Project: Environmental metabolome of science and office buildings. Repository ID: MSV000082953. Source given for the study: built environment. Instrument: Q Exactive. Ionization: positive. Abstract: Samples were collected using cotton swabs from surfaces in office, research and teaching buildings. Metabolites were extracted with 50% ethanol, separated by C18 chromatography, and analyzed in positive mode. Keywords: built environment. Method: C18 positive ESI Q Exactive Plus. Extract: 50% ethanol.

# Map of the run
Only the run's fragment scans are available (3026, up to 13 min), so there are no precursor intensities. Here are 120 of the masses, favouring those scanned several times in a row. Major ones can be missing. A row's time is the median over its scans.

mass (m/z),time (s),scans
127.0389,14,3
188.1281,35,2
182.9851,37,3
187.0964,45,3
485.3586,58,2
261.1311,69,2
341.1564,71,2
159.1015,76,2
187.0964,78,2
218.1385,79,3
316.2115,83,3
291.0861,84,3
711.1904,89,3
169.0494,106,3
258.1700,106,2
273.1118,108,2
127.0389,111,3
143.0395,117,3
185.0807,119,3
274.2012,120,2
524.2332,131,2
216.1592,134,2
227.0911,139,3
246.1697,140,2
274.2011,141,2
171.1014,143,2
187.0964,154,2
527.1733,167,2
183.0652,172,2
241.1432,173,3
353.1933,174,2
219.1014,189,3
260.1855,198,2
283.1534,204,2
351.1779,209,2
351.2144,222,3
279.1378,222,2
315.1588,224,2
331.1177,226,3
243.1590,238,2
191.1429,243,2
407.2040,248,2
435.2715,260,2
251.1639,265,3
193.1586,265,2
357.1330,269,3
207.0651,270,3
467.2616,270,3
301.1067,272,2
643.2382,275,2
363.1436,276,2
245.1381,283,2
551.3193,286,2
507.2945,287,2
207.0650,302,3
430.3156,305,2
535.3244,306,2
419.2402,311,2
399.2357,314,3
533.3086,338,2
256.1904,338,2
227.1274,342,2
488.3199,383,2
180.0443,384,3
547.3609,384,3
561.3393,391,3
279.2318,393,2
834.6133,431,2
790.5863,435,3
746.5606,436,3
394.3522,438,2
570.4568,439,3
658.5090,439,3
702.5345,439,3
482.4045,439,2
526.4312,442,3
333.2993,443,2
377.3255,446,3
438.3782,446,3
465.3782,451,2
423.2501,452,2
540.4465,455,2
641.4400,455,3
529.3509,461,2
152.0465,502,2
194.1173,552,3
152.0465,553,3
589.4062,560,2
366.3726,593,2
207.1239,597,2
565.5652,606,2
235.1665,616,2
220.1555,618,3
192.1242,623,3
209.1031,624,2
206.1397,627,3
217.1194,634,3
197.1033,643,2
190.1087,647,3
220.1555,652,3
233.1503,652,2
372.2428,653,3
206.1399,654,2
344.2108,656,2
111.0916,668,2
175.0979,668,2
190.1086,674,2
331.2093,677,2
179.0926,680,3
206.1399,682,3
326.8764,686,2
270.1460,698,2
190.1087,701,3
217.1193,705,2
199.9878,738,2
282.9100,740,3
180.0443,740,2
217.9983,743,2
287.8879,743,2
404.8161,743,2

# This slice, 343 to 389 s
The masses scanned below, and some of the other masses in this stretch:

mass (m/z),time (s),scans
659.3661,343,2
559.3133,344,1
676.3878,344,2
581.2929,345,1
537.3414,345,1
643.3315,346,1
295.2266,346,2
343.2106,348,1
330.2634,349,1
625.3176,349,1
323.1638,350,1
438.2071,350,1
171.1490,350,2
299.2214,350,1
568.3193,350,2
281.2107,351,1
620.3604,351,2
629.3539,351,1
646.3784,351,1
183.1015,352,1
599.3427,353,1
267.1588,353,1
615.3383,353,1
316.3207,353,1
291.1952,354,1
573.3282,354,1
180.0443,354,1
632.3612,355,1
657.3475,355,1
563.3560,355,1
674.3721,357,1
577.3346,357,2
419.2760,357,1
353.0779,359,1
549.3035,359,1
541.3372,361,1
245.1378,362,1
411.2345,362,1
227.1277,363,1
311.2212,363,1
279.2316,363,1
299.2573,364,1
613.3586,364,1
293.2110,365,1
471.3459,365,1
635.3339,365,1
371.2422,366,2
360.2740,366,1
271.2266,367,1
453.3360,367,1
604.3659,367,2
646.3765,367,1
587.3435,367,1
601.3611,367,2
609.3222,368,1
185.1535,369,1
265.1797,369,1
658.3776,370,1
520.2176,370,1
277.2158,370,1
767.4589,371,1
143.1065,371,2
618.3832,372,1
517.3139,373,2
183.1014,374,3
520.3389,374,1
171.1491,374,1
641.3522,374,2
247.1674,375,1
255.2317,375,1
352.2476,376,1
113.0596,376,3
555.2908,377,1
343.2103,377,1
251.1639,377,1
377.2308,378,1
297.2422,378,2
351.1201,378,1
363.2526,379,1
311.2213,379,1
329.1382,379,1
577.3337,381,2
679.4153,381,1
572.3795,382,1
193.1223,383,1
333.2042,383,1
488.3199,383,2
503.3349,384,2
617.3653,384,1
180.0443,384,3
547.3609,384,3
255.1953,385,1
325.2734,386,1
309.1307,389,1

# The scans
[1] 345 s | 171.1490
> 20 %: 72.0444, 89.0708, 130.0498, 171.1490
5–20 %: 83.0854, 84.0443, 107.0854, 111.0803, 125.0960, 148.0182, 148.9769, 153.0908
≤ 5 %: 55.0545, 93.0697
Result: Likely formula C9H18N2O ([M+H]+, ion C9H19N2O+). Confidence 0.91.
Fragment ions:
  171.1490 = C9H19N2O+ (precursor)
  125.0960 = C8H13O+ loss of CH6N2
  111.0803 = C7H11O+ loss of C2H8N2
  107.0854 = C8H11+
  93.0697 = C7H9+
  89.0708 = C3H9N2O+ loss of C6H10
  84.0443 = C4H6NO+ loss of C5H13N
  83.0854 = C6H11+ loss of C3H8N2O
  72.0444 = C3H6NO+ loss of C6H13N
  55.0545 = C4H7+
Chance of each structure for C9H18N2O [M+H]+:
  3-Cyclohexyl-1,1-dimethylurea, CN(C)C(=O)NC1CCCCC1, p=14%
  not listed, p=86%

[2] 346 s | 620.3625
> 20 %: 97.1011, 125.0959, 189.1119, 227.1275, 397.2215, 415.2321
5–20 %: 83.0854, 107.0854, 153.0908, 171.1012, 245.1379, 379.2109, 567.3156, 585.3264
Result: Ion formula probably C30H54NO12+.
Fragment ions:
  585.3264 = C30H49O11+ loss of H2O + NH3
  567.3156 = C30H47O10+ loss of 2 H2O + NH3
  415.2321 = C21H35O8+
  397.2215 = C21H33O7+
  245.1379 = C12H21O5+
  227.1275 = C12H19O4+
  189.1119 = C9H17O4+
  171.1012 = C9H15O3+
  153.0908 = C9H13O2+
  125.0959 = C8H13O+
  107.0854 = C8H11+
  97.1011 = C7H13+
  83.0854 = C6H11+

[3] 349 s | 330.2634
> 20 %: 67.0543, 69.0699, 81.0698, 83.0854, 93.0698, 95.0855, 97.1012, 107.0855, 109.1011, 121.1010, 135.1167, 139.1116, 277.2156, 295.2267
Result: Ion formula C18H36NO4+; adduct and structure open. Confidence 1.00.
Fragment ions:
  295.2267 = C18H31O3+ loss of H2O + NH3
  277.2156 = C18H29O2+ loss of 2 H2O + NH3
  139.1116 = C9H15O+
  135.1167 = C10H15+
  121.1010 = C9H13+
  109.1011 = C8H13+
  107.0855 = C8H11+
  97.1012 = C7H13+
  95.0855 = C7H11+
  93.0698 = C7H9+
  83.0854 = C6H11+
  81.0698 = C6H9+
  69.0699 = C5H9+
  67.0543 = C5H7+

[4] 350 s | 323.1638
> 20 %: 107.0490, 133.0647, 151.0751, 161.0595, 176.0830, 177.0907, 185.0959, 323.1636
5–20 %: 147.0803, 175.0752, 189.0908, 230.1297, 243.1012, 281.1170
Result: Ion formula probably C21H23O3+. Another ion of the same compound would help confirm this. Confidence 0.52.
Fragment ions:
  323.1636 = C21H23O3+ (precursor)
  281.1170 = C18H17O3+ loss of C3H6
  243.1012 = C15H15O3+ loss of C6H8
  230.1297 = C15H18O2+•
  189.0908 = C12H13O2+
  185.0959 = C13H13O+
  177.0907 = C11H13O2+
  176.0830 = C11H12O2+•
  175.0752 = C11H11O2+
  161.0595 = C10H9O2+
  151.0751 = C9H11O2+
  147.0803 = C10H11O+
  133.0647 = C9H9O+
  107.0490 = C7H7O+

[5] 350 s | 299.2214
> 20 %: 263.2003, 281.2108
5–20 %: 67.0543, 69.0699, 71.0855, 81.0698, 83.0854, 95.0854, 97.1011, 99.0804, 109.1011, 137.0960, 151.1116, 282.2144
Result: Likely formula C17H30O4 ([M+H]+, ion C17H31O4+). Confidence 0.85.
Fragment ions:
  281.2108 = C17H29O3+ loss of H2O
  263.2003 = C17H27O2+ loss of 2 H2O
  151.1116 = C10H15O+
  137.0960 = C9H13O+
  109.1011 = C8H13+
  99.0804 = C6H11O+
  97.1011 = C7H13+
  95.0854 = C7H11+
  83.0854 = C6H11+
  81.0698 = C6H9+
  71.0855 = C5H11+
  69.0699 = C5H9+
  67.0543 = C5H7+

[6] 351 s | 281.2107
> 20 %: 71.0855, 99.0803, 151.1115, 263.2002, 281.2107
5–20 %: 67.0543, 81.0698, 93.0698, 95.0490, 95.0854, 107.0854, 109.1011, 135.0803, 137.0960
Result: Comes out with scan 5, and the two masses fit one molecule, C17H30O4, as [M+H]+ there and [M+H-H2O]+ here. So this ion is probably C17H29O3+.
Fragment ions:
  281.2107 = C17H29O3+ (precursor)
  263.2002 = C17H27O2+ loss of H2O
  151.1115 = C10H15O+
  137.0960 = C9H13O+
  109.1011 = C8H13+
  107.0854 = C8H11+
  99.0803 = C6H11O+
  95.0854 = C7H11+
  95.0490 = C6H7O+
  93.0698 = C7H9+
  81.0698 = C6H9+
  71.0855 = C5H11+
  67.0543 = C5H7+

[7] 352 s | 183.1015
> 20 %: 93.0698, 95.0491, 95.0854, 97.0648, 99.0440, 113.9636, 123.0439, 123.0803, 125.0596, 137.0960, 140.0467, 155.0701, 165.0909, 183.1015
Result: Ion formula C10H15O3+; adduct and structure open. Confidence 1.00.
Fragment ions:
  183.1015 = C10H15O3+ (precursor)
  165.0909 = C10H13O2+ loss of H2O
  155.0701 = C8H11O3+ loss of C2H4
  140.0467 = C7H8O3+•
  137.0960 = C9H13O+ loss of CH2O2
  125.0596 = C7H9O2+ loss of C3H6O
  123.0439 = C7H7O2+ loss of C3H8O
  99.0440 = C5H7O2+ loss of C5H8O
  97.0648 = C6H9O+ loss of C4H6O2
  95.0854 = C7H11+ loss of C3H4O3
  95.0491 = C6H7O+ loss of C4H8O2
  93.0698 = C7H9+ loss of C3H6O3

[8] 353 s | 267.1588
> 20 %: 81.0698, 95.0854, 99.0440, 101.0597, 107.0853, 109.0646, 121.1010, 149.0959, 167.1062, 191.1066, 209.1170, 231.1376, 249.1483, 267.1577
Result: Ion formula C15H23O4+; adduct and structure open. Confidence 1.00.
Fragment ions:
  267.1577 = C15H23O4+ (precursor)
  249.1483 = C15H21O3+ loss of H2O
  231.1376 = C15H19O2+ loss of 2 H2O
  209.1170 = C12H17O3+ loss of C3H6O
  191.1066 = C12H15O2+ loss of C3H8O2
  167.1062 = C10H15O2+
  149.0959 = C10H13O+
  121.1010 = C9H13+
  109.0646 = C7H9O+
  107.0853 = C8H11+
  101.0597 = C5H9O2+
  99.0440 = C5H7O2+
  95.0854 = C7H11+
  81.0698 = C6H9+

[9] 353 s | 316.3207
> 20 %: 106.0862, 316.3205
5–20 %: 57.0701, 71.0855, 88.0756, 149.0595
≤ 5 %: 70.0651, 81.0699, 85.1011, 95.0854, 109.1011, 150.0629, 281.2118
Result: Ion formula C19H42NO2+; adduct and structure open. Confidence 1.00. Class: Fatty Acyls.
Fragment ions:
  316.3205 = C19H42NO2+ (precursor)
  109.1011 = C8H13+
  95.0854 = C7H11+
  85.1011 = C6H13+
  81.0699 = C6H9+
  71.0855 = C5H11+
  57.0701 = C4H9+

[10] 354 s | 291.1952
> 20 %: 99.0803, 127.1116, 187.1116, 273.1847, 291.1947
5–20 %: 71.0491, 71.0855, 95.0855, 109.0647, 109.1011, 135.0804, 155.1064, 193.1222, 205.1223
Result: Ion formula C18H27O3+; adduct and structure open. Confidence 1.00.
Fragment ions:
  291.1947 = C18H27O3+ (precursor)
  273.1847 = C18H25O2+ loss of H2O
  205.1223 = C13H17O2+ loss of C5H10O
  193.1222 = C12H17O2+ loss of C6H10O
  187.1116 = C13H15O+
  155.1064 = C9H15O2+
  135.0804 = C9H11O+
  127.1116 = C8H15O+
  109.1011 = C8H13+
  109.0647 = C7H9O+
  99.0803 = C6H11O+
  95.0855 = C7H11+
  71.0855 = C5H11+
  71.0491 = C4H7O+

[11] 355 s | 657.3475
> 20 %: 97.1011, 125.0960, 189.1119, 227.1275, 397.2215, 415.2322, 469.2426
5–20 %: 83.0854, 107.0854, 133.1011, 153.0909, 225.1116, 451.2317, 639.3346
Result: Likely formula C33H52O13 ([M+H]+, ion C33H53O13+). Confidence 0.92.
Fragment ions:
  469.2426 = C24H37O9+
  451.2317 = C24H35O8+
  415.2322 = C21H35O8+
  397.2215 = C21H33O7+
  227.1275 = C12H19O4+
  225.1116 = C12H17O4+
  189.1119 = C9H17O4+
  153.0909 = C9H13O2+
  133.1011 = C10H13+
  125.0960 = C8H13O+
  107.0854 = C8H11+
  97.1011 = C7H13+
  83.0854 = C6H11+

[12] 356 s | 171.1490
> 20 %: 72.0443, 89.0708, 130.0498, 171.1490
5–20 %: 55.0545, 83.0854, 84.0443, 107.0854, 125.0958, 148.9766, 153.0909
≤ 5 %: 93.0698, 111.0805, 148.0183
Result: Likely formula C9H18N2O ([M+H]+, ion C9H19N2O+). Confidence 0.91.
Fragment ions:
  171.1490 = C9H19N2O+ (precursor)
  125.0958 = C8H13O+ loss of CH6N2
  111.0805 = C7H11O+ loss of C2H8N2
  107.0854 = C8H11+
  93.0698 = C7H9+
  89.0708 = C3H9N2O+ loss of C6H10
  84.0443 = C4H6NO+ loss of C5H13N
  83.0854 = C6H11+ loss of C3H8N2O
  72.0443 = C3H6NO+ loss of C6H13N
  55.0545 = C4H7+
Chance of each structure for C9H18N2O [M+H]+:
  3-Cyclohexyl-1,1-dimethylurea, CN(C)C(=O)NC1CCCCC1, p=14%
  not listed, p=86%

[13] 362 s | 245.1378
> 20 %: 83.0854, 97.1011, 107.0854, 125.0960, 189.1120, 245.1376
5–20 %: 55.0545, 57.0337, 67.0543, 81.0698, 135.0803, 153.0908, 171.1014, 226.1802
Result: Level 3: related to the [M+H]+ ion of Diethyl 2-methyl-3-oxosuccinate, CCOC(=O)C(=O)C(C)C(=O)OCC, with +C3H6 (+42.0470 Da). Ion C12H21O5+, neutral C12H20O5. Treat the relationship as a lead only.
Fragment ions:
  245.1376 = C12H21O5+ (precursor)
  189.1120 = C9H17O4+ loss of C3H4O
  171.1014 = C9H15O3+ loss of C3H6O2
  153.0908 = C9H13O2+ loss of C3H8O3
  135.0803 = C9H11O+
  125.0960 = C8H13O+
  107.0854 = C8H11+
  97.1011 = C7H13+
  83.0854 = C6H11+
  81.0698 = C6H9+
  67.0543 = C5H7+
  57.0337 = C3H5O+
  55.0545 = C4H7+

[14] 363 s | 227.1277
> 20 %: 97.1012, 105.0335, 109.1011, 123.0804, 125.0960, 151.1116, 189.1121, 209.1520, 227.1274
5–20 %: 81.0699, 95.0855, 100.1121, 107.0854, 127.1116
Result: Comes out with scan 13, and together they fit one molecule, C12H20O5, as [M+H]+ there and [M+H-H2O]+ here. That would make the ion C12H19O4+.
Fragment ions:
  227.1274 = C12H19O4+ (precursor)
  189.1121 = C9H17O4+ loss of C3H2
  151.1116 = C10H15O+ loss of C2H4O3
  127.1116 = C8H15O+
  125.0960 = C8H13O+
  109.1011 = C8H13+
  107.0854 = C8H11+
  105.0335 = C7H5O+
  97.1012 = C7H13+
  95.0855 = C7H11+
  81.0699 = C6H9+

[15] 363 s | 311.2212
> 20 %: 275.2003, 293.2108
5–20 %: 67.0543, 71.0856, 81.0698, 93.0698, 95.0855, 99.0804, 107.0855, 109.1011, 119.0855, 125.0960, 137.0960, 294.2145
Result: Ion formula C18H31O4+; adduct and structure open. Confidence 1.00.
Fragment ions:
  293.2108 = C18H29O3+ loss of H2O
  275.2003 = C18H27O2+ loss of 2 H2O
  137.0960 = C9H13O+
  125.0960 = C8H13O+
  119.0855 = C9H11+
  109.1011 = C8H13+
  107.0855 = C8H11+
  99.0804 = C6H11O+
  95.0855 = C7H11+
  93.0698 = C7H9+
  81.0698 = C6H9+
  71.0856 = C5H11+
  67.0543 = C5H7+

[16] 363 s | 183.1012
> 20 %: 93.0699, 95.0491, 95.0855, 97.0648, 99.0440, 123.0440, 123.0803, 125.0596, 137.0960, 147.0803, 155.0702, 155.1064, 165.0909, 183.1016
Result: Ion formula C10H15O3+; adduct and structure open. Confidence 1.00.
Fragment ions:
  183.1016 = C10H15O3+ (precursor)
  165.0909 = C10H13O2+ loss of H2O
  155.1064 = C9H15O2+ loss of CO
  155.0702 = C8H11O3+ loss of C2H4
  147.0803 = C10H11O+ loss of 2 H2O
  137.0960 = C9H13O+ loss of CH2O2
  125.0596 = C7H9O2+ loss of C3H6O
  123.0440 = C7H7O2+ loss of C3H8O
  99.0440 = C5H7O2+ loss of C5H8O
  97.0648 = C6H9O+ loss of C4H6O2
  95.0855 = C7H11+ loss of C3H4O3
  95.0491 = C6H7O+ loss of C4H8O2
  93.0699 = C7H9+ loss of C3H6O3

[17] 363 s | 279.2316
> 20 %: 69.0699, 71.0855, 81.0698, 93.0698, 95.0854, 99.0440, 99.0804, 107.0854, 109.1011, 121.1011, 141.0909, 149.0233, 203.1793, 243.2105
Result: Ion formula C18H31O2+; adduct and structure open. Confidence 1.00.
Fragment ions:
  243.2105 = C18H27+ loss of 2 H2O
  203.1793 = C15H23+ loss of C3H8O2
  141.0909 = C8H13O2+
  121.1011 = C9H13+
  109.1011 = C8H13+
  107.0854 = C8H11+
  99.0804 = C6H11O+
  99.0440 = C5H7O2+
  95.0854 = C7H11+
  93.0698 = C7H9+
  81.0698 = C6H9+
  71.0855 = C5H11+
  69.0699 = C5H9+

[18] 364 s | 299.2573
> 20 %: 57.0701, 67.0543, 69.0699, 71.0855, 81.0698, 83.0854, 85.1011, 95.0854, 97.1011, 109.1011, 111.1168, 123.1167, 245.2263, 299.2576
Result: Ion formula C18H35O3+; adduct and structure open. Confidence 1.00.
Fragment ions:
  299.2576 = C18H35O3+ (precursor)
  245.2263 = C18H29+ loss of 3 H2O
  123.1167 = C9H15+
  111.1168 = C8H15+
  109.1011 = C8H13+
  97.1011 = C7H13+
  95.0854 = C7H11+
  85.1011 = C6H13+
  83.0854 = C6H11+
  81.0698 = C6H9+
  71.0855 = C5H11+
  69.0699 = C5H9+
  67.0543 = C5H7+
  57.0701 = C4H9+

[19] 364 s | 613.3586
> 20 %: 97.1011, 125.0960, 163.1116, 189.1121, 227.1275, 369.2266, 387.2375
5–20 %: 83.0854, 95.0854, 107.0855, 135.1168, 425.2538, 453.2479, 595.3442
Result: Likely formula C32H52O11 ([M+H]+, ion C32H53O11+). Confidence 0.92.
Fragment ions:
  453.2479 = C24H37O8+
  425.2538 = C23H37O7+
  387.2375 = C20H35O7+
  369.2266 = C20H33O6+
  227.1275 = C12H19O4+
  189.1121 = C9H17O4+
  163.1116 = C11H15O+
  135.1168 = C10H15+
  125.0960 = C8H13O+
  107.0855 = C8H11+
  97.1011 = C7H13+
  95.0854 = C7H11+
  83.0854 = C6H11+

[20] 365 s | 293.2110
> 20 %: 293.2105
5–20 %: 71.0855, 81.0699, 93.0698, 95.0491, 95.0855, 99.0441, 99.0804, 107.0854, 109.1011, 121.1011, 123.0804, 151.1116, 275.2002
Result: Ion formula C18H29O3+; adduct and structure open. Confidence 1.00.
Fragment ions:
  293.2105 = C18H29O3+ (precursor)
  275.2002 = C18H27O2+ loss of H2O
  151.1116 = C10H15O+
  121.1011 = C9H13+
  109.1011 = C8H13+
  107.0854 = C8H11+
  99.0804 = C6H11O+
  99.0441 = C5H7O2+
  95.0855 = C7H11+
  95.0491 = C6H7O+
  93.0698 = C7H9+
  81.0699 = C6H9+
  71.0855 = C5H11+

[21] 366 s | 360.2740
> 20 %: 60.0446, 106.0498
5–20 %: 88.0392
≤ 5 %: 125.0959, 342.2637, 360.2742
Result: Likely formula C19H37NO5 ([M+H]+, ion C19H38NO5+). Confidence 0.99.
Fragment ions:
  360.2742 = C19H38NO5+ (precursor)
  342.2637 = C19H36NO4+ loss of H2O
  125.0959 = C8H13O+
  106.0498 = C3H8NO3+
  88.0392 = C3H6NO2+
  60.0446 = C2H6NO+

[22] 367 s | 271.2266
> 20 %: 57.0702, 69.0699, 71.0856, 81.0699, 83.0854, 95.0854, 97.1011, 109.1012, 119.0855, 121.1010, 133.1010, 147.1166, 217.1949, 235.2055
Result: Ion formula C16H31O3+; adduct and structure open. Confidence 0.99.
Fragment ions:
  235.2055 = C16H27O+ loss of 2 H2O
  217.1949 = C16H25+ loss of 3 H2O
  147.1166 = C11H15+
  133.1010 = C10H13+
  121.1010 = C9H13+
  119.0855 = C9H11+
  109.1012 = C8H13+
  97.1011 = C7H13+
  95.0854 = C7H11+
  83.0854 = C6H11+
  81.0699 = C6H9+
  71.0856 = C5H11+
  69.0699 = C5H9+
  57.0702 = C4H9+

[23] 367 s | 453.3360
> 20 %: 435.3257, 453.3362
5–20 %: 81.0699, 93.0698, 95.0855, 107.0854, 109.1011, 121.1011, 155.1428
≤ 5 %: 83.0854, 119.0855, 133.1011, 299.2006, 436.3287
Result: Ion formula C30H45O3+; adduct and structure open. Confidence 1.00.
Fragment ions:
  453.3362 = C30H45O3+ (precursor)
  435.3257 = C30H43O2+ loss of H2O
  299.2006 = C20H27O2+
  155.1428 = C10H19O+
  133.1011 = C10H13+
  121.1011 = C9H13+
  119.0855 = C9H11+
  109.1011 = C8H13+
  107.0854 = C8H11+
  95.0855 = C7H11+
  93.0698 = C7H9+
  83.0854 = C6H11+
  81.0699 = C6H9+

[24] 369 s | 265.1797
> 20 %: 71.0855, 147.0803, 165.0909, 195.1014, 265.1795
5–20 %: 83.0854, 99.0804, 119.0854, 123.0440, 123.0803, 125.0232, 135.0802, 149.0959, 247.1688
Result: Ion formula C16H25O3+; adduct and structure open. Confidence 1.00.
Fragment ions:
  265.1795 = C16H25O3+ (precursor)
  247.1688 = C16H23O2+ loss of H2O
  195.1014 = C11H15O3+ loss of C5H10
  165.0909 = C10H13O2+
  149.0959 = C10H13O+
  147.0803 = C10H11O+
  135.0802 = C9H11O+
  125.0232 = C6H5O3+
  123.0440 = C7H7O2+
  119.0854 = C9H11+
  99.0804 = C6H11O+
  83.0854 = C6H11+
  71.0855 = C5H11+

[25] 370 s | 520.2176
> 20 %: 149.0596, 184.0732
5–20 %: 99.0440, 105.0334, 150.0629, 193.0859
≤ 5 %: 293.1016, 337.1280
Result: Likely formula C26H30O10 ([M+NH4]+, ion C26H34NO10+). Confidence 0.94.
Fragment ions:
  337.1280 = C17H21O7+
  293.1016 = C15H17O6+
  193.0859 = C11H13O3+
  149.0596 = C9H9O2+
  105.0334 = C7H5O+
  99.0440 = C5H7O2+
Chance of each structure for C26H30O10 [M+NH4]+:
  O=C(CCC(=O)OCCOCCOC(=O)c1ccccc1)OCCOCCOC(=O)c1ccccc1 (in silico), p=23%
  not listed, p=77%

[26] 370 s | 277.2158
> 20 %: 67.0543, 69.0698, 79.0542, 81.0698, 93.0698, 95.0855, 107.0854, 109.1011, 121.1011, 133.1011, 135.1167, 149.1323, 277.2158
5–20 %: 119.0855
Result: Ion formula C18H29O2+; adduct and structure open. Confidence 1.00.
Fragment ions:
  277.2158 = C18H29O2+ (precursor)
  149.1323 = C11H17+
  135.1167 = C10H15+
  133.1011 = C10H13+
  121.1011 = C9H13+
  119.0855 = C9H11+
  109.1011 = C8H13+
  107.0854 = C8H11+
  95.0855 = C7H11+
  93.0698 = C7H9+
  81.0698 = C6H9+
  79.0542 = C6H7+
  69.0698 = C5H9+
  67.0543 = C5H7+

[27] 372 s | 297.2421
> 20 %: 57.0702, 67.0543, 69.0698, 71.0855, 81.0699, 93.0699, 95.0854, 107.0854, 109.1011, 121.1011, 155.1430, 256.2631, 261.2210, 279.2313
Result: Ion formula C18H33O3+; adduct and structure open. Confidence 0.99.
Fragment ions:
  279.2313 = C18H31O2+ loss of H2O
  261.2210 = C18H29O+ loss of 2 H2O
  155.1430 = C10H19O+
  121.1011 = C9H13+
  109.1011 = C8H13+
  107.0854 = C8H11+
  95.0854 = C7H11+
  93.0699 = C7H9+
  81.0699 = C6H9+
  71.0855 = C5H11+
  69.0698 = C5H9+
  67.0543 = C5H7+
  57.0702 = C4H9+

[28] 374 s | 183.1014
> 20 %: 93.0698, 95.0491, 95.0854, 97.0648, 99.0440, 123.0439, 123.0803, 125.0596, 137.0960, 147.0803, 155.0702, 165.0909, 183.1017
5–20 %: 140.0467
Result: Ion formula C10H15O3+; adduct and structure open. Confidence 1.00.
Fragment ions:
  183.1017 = C10H15O3+ (precursor)
  165.0909 = C10H13O2+ loss of H2O
  155.0702 = C8H11O3+ loss of C2H4
  147.0803 = C10H11O+ loss of 2 H2O
  140.0467 = C7H8O3+•
  137.0960 = C9H13O+ loss of CH2O2
  125.0596 = C7H9O2+ loss of C3H6O
  123.0439 = C7H7O2+ loss of C3H8O
  99.0440 = C5H7O2+ loss of C5H8O
  97.0648 = C6H9O+ loss of C4H6O2
  95.0854 = C7H11+ loss of C3H4O3
  95.0491 = C6H7O+ loss of C4H8O2
  93.0698 = C7H9+ loss of C3H6O3

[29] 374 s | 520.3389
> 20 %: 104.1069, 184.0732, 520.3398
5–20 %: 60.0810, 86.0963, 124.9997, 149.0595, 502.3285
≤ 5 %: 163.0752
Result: LPC 18:2, C26H50NO7P, [M+H]+; lysophosphatidylcholine by its class-specific fragments. The chain is known only by its carbons and double bonds.
Fragment ions:
  520.3398 = C26H51NO7P+ (precursor)
  502.3285 = C26H49NO6P+ loss of H2O
  184.0732 = C5H15NO4P+
  163.0752 = C10H11O2+
  149.0595 = C9H9O2+
  124.9997 = C2H6O4P+
  104.1069 = C5H14NO+
  86.0963 = C5H12N+
  60.0810 = C3H10N+

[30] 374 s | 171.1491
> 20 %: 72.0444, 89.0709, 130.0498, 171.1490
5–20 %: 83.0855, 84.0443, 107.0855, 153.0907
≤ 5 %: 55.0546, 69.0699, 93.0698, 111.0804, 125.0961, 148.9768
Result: Likely formula C9H18N2O ([M+H]+, ion C9H19N2O+). Confidence 0.92.
Fragment ions:
  171.1490 = C9H19N2O+ (precursor)
  125.0961 = C8H13O+ loss of CH6N2
  111.0804 = C7H11O+ loss of C2H8N2
  107.0855 = C8H11+
  93.0698 = C7H9+
  89.0709 = C3H9N2O+ loss of C6H10
  84.0443 = C4H6NO+ loss of C5H13N
  83.0855 = C6H11+ loss of C3H8N2O
  72.0444 = C3H6NO+ loss of C6H13N
  69.0699 = C5H9+
  55.0546 = C4H7+
Chance of each structure for C9H18N2O [M+H]+:
  3-Cyclohexyl-1,1-dimethylurea, CN(C)C(=O)NC1CCCCC1, p=14%
  not listed, p=86%

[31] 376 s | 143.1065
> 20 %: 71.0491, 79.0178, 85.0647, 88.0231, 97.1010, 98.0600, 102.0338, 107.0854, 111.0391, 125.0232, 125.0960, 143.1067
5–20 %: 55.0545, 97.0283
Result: Likely formula C8H14O2 ([M+H]+, ion C8H15O2+). Confidence 0.93.
Fragment ions:
  143.1067 = C8H15O2+ (precursor)
  125.0960 = C8H13O+ loss of H2O
  107.0854 = C8H11+ loss of 2 H2O
  97.1010 = C7H13+ loss of CH2O2
  85.0647 = C5H9O+ loss of C3H6O
  71.0491 = C4H7O+ loss of C4H8O
  55.0545 = C4H7+ loss of C4H8O2

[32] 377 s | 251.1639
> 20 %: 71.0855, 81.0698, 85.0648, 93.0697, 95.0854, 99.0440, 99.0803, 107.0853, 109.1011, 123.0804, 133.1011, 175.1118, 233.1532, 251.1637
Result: Ion formula C15H23O3+; adduct and structure open. Confidence 1.00.
Fragment ions:
  251.1637 = C15H23O3+ (precursor)
  233.1532 = C15H21O2+ loss of H2O
  175.1118 = C12H15O+ loss of C3H8O2
  133.1011 = C10H13+
  109.1011 = C8H13+
  107.0853 = C8H11+
  99.0803 = C6H11O+
  99.0440 = C5H7O2+
  95.0854 = C7H11+
  93.0697 = C7H9+
  85.0648 = C5H9O+
  81.0698 = C6H9+
  71.0855 = C5H11+

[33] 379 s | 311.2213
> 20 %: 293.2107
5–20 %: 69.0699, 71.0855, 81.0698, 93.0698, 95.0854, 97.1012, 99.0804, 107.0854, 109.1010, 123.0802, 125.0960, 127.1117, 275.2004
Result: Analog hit: 8-hydroxy-8-(3-octyloxiran-2-yl)octanoic acid | CCCCCCCCC1OC1C(O)CCCCCCC(=O)O | [M+H-H2O]+ | delta +13.9793 | +O -H2. Ion formula C18H31O4+. The link is tentative.
Fragment ions:
  293.2107 = C18H29O3+ loss of H2O
  275.2004 = C18H27O2+ loss of 2 H2O
  125.0960 = C8H13O+
  109.1010 = C8H13+
  107.0854 = C8H11+
  99.0804 = C6H11O+
  97.1012 = C7H13+
  95.0854 = C7H11+
  93.0698 = C7H9+
  81.0698 = C6H9+
  71.0855 = C5H11+
  69.0699 = C5H9+

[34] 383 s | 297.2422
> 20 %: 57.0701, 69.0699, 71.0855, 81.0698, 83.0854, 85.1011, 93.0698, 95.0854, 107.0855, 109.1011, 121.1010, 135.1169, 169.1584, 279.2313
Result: Ion formula C18H33O3+; adduct and structure open. Confidence 1.00.
Fragment ions:
  279.2313 = C18H31O2+ loss of H2O
  169.1584 = C11H21O+
  135.1169 = C10H15+
  121.1010 = C9H13+
  109.1011 = C8H13+
  107.0855 = C8H11+
  95.0854 = C7H11+
  93.0698 = C7H9+
  85.1011 = C6H13+
  83.0854 = C6H11+
  81.0698 = C6H9+
  71.0855 = C5H11+
  69.0699 = C5H9+
  57.0701 = C4H9+

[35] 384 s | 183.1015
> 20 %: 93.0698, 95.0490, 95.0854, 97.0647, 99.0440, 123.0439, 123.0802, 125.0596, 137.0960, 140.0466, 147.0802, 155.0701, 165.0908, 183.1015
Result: Ion formula C10H15O3+; adduct and structure open. Confidence 1.00.
Fragment ions:
  183.1015 = C10H15O3+ (precursor)
  165.0908 = C10H13O2+ loss of H2O
  155.0701 = C8H11O3+ loss of C2H4
  147.0802 = C10H11O+ loss of 2 H2O
  140.0466 = C7H8O3+•
  137.0960 = C9H13O+ loss of CH2O2
  125.0596 = C7H9O2+ loss of C3H6O
  123.0439 = C7H7O2+ loss of C3H8O
  99.0440 = C5H7O2+ loss of C5H8O
  97.0647 = C6H9O+ loss of C4H6O2
  95.0854 = C7H11+ loss of C3H4O3
  95.0490 = C6H7O+ loss of C4H8O2
  93.0698 = C7H9+ loss of C3H6O3

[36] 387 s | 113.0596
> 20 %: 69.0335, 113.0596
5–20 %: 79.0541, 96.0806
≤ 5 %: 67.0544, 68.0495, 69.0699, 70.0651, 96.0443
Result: Ion formula C6H9O2+; adduct and structure open. Confidence 1.00.
Fragment ions:
  113.0596 = C6H9O2+ (precursor)
  69.0699 = C5H9+ loss of CO2
  69.0335 = C4H5O+ loss of C2H4O
  67.0544 = C5H7+ loss of CH2O2
Chance of each structure for C6H10O3 [M+H-H2O]+:
  (Hydroxyethyl)methacrylate, C=C(C)C(=O)OCCO, p=39%
  not listed, p=61%

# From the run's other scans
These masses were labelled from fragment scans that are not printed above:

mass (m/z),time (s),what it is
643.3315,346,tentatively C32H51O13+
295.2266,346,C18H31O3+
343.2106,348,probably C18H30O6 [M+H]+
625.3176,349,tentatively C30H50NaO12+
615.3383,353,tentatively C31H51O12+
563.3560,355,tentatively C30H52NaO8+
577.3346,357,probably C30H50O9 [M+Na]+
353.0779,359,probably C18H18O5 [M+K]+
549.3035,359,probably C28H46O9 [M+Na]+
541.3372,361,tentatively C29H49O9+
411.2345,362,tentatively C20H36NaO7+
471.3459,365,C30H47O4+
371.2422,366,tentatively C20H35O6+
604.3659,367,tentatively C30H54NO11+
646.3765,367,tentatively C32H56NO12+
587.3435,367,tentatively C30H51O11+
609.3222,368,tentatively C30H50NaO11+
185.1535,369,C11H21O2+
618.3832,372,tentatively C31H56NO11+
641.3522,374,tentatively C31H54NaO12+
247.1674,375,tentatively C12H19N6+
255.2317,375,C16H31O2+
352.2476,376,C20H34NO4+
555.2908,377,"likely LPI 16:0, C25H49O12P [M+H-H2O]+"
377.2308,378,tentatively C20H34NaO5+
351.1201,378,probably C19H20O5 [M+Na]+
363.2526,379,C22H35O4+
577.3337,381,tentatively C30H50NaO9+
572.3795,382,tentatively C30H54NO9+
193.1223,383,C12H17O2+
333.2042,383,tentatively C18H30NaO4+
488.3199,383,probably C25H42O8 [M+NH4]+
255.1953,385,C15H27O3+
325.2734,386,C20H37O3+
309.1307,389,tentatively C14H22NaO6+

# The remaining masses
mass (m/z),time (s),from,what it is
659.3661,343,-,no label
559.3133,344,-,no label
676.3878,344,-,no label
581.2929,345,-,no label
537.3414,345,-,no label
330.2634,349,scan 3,C18H36NO4+
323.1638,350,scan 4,tentatively C21H23O3+
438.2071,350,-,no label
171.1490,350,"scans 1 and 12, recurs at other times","probably C9H18N2O [M+H]+ (perhaps background, or a peak's tail)"
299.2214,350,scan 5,probably C17H30O4 [M+H]+
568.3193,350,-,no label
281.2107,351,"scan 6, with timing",probably [M+H-H2O]+ of the molecule that gives 299.2214 (C17H30O4)
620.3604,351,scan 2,tentatively C30H54NO12+
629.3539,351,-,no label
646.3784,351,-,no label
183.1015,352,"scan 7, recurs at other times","C10H15O3+ (perhaps background, or a peak's tail)"
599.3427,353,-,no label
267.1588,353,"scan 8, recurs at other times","C15H23O4+ (perhaps background, or a peak's tail)"
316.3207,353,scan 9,C19H42NO2+
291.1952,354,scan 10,C18H27O3+
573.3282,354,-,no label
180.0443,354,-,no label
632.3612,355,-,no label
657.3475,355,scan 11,probably C33H52O13 [M+H]+
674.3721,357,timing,probably [M+NH4]+ of the molecule that gives 657.3475 (C33H52O13)
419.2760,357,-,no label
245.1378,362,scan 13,probably C12H20O5 [M+H]+
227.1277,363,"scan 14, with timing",probably [M+H-H2O]+ of the molecule that gives 245.1378 (C12H20O5)
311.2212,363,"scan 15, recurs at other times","C18H31O4+ (perhaps background, or a peak's tail)"
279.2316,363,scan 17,C18H31O2+
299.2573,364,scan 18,C18H35O3+
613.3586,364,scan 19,probably C32H52O11 [M+H]+
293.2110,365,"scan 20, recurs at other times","C18H29O3+ (perhaps background, or a peak's tail)"
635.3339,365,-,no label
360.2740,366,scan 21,probably C19H37NO5 [M+H]+
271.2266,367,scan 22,C16H31O3+
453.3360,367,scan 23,C30H45O3+
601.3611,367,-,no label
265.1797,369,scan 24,C16H25O3+
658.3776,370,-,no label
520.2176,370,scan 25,probably C26H30O10 [M+NH4]+
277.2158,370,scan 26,C18H29O2+
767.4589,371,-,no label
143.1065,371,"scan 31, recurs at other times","probably C8H14O2 [M+H]+ (perhaps background, or a peak's tail)"
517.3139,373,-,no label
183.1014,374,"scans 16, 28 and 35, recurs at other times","C10H15O3+ (perhaps background, or a peak's tail)"
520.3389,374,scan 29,"LPC 18:2, C26H50NO7P [M+H]+"
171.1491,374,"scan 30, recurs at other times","probably C9H18N2O [M+H]+ (perhaps background, or a peak's tail)"
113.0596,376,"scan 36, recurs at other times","C6H9O2+ (perhaps background, or a peak's tail)"
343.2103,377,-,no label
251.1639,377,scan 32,C15H23O3+
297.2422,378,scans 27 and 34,C18H33O3+
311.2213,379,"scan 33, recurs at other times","C18H31O4+ (perhaps background, or a peak's tail)"
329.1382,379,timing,probably [M+H]+ of the molecule that gives 351.1201 (C19H20O5)
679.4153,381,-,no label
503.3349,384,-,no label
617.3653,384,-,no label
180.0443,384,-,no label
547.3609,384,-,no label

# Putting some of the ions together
- At 350 s, 2 masses probably come from one molecule, C17H30O4: 299.2214 [M+H]+ and 281.2107 [M+H-H2O]+.
- At 355 s, 2 masses probably come from one molecule, C33H52O13: 657.3475 [M+H]+ and 674.3721 [M+NH4]+.
- At 362 s, 2 masses probably come from one molecule, C12H20O5: 245.1378 [M+H]+ and 227.1277 [M+H-H2O]+.
- At 378 s, 2 masses probably come from one molecule, C19H20O5: 351.1201 [M+Na]+ and 329.1382 [M+H]+.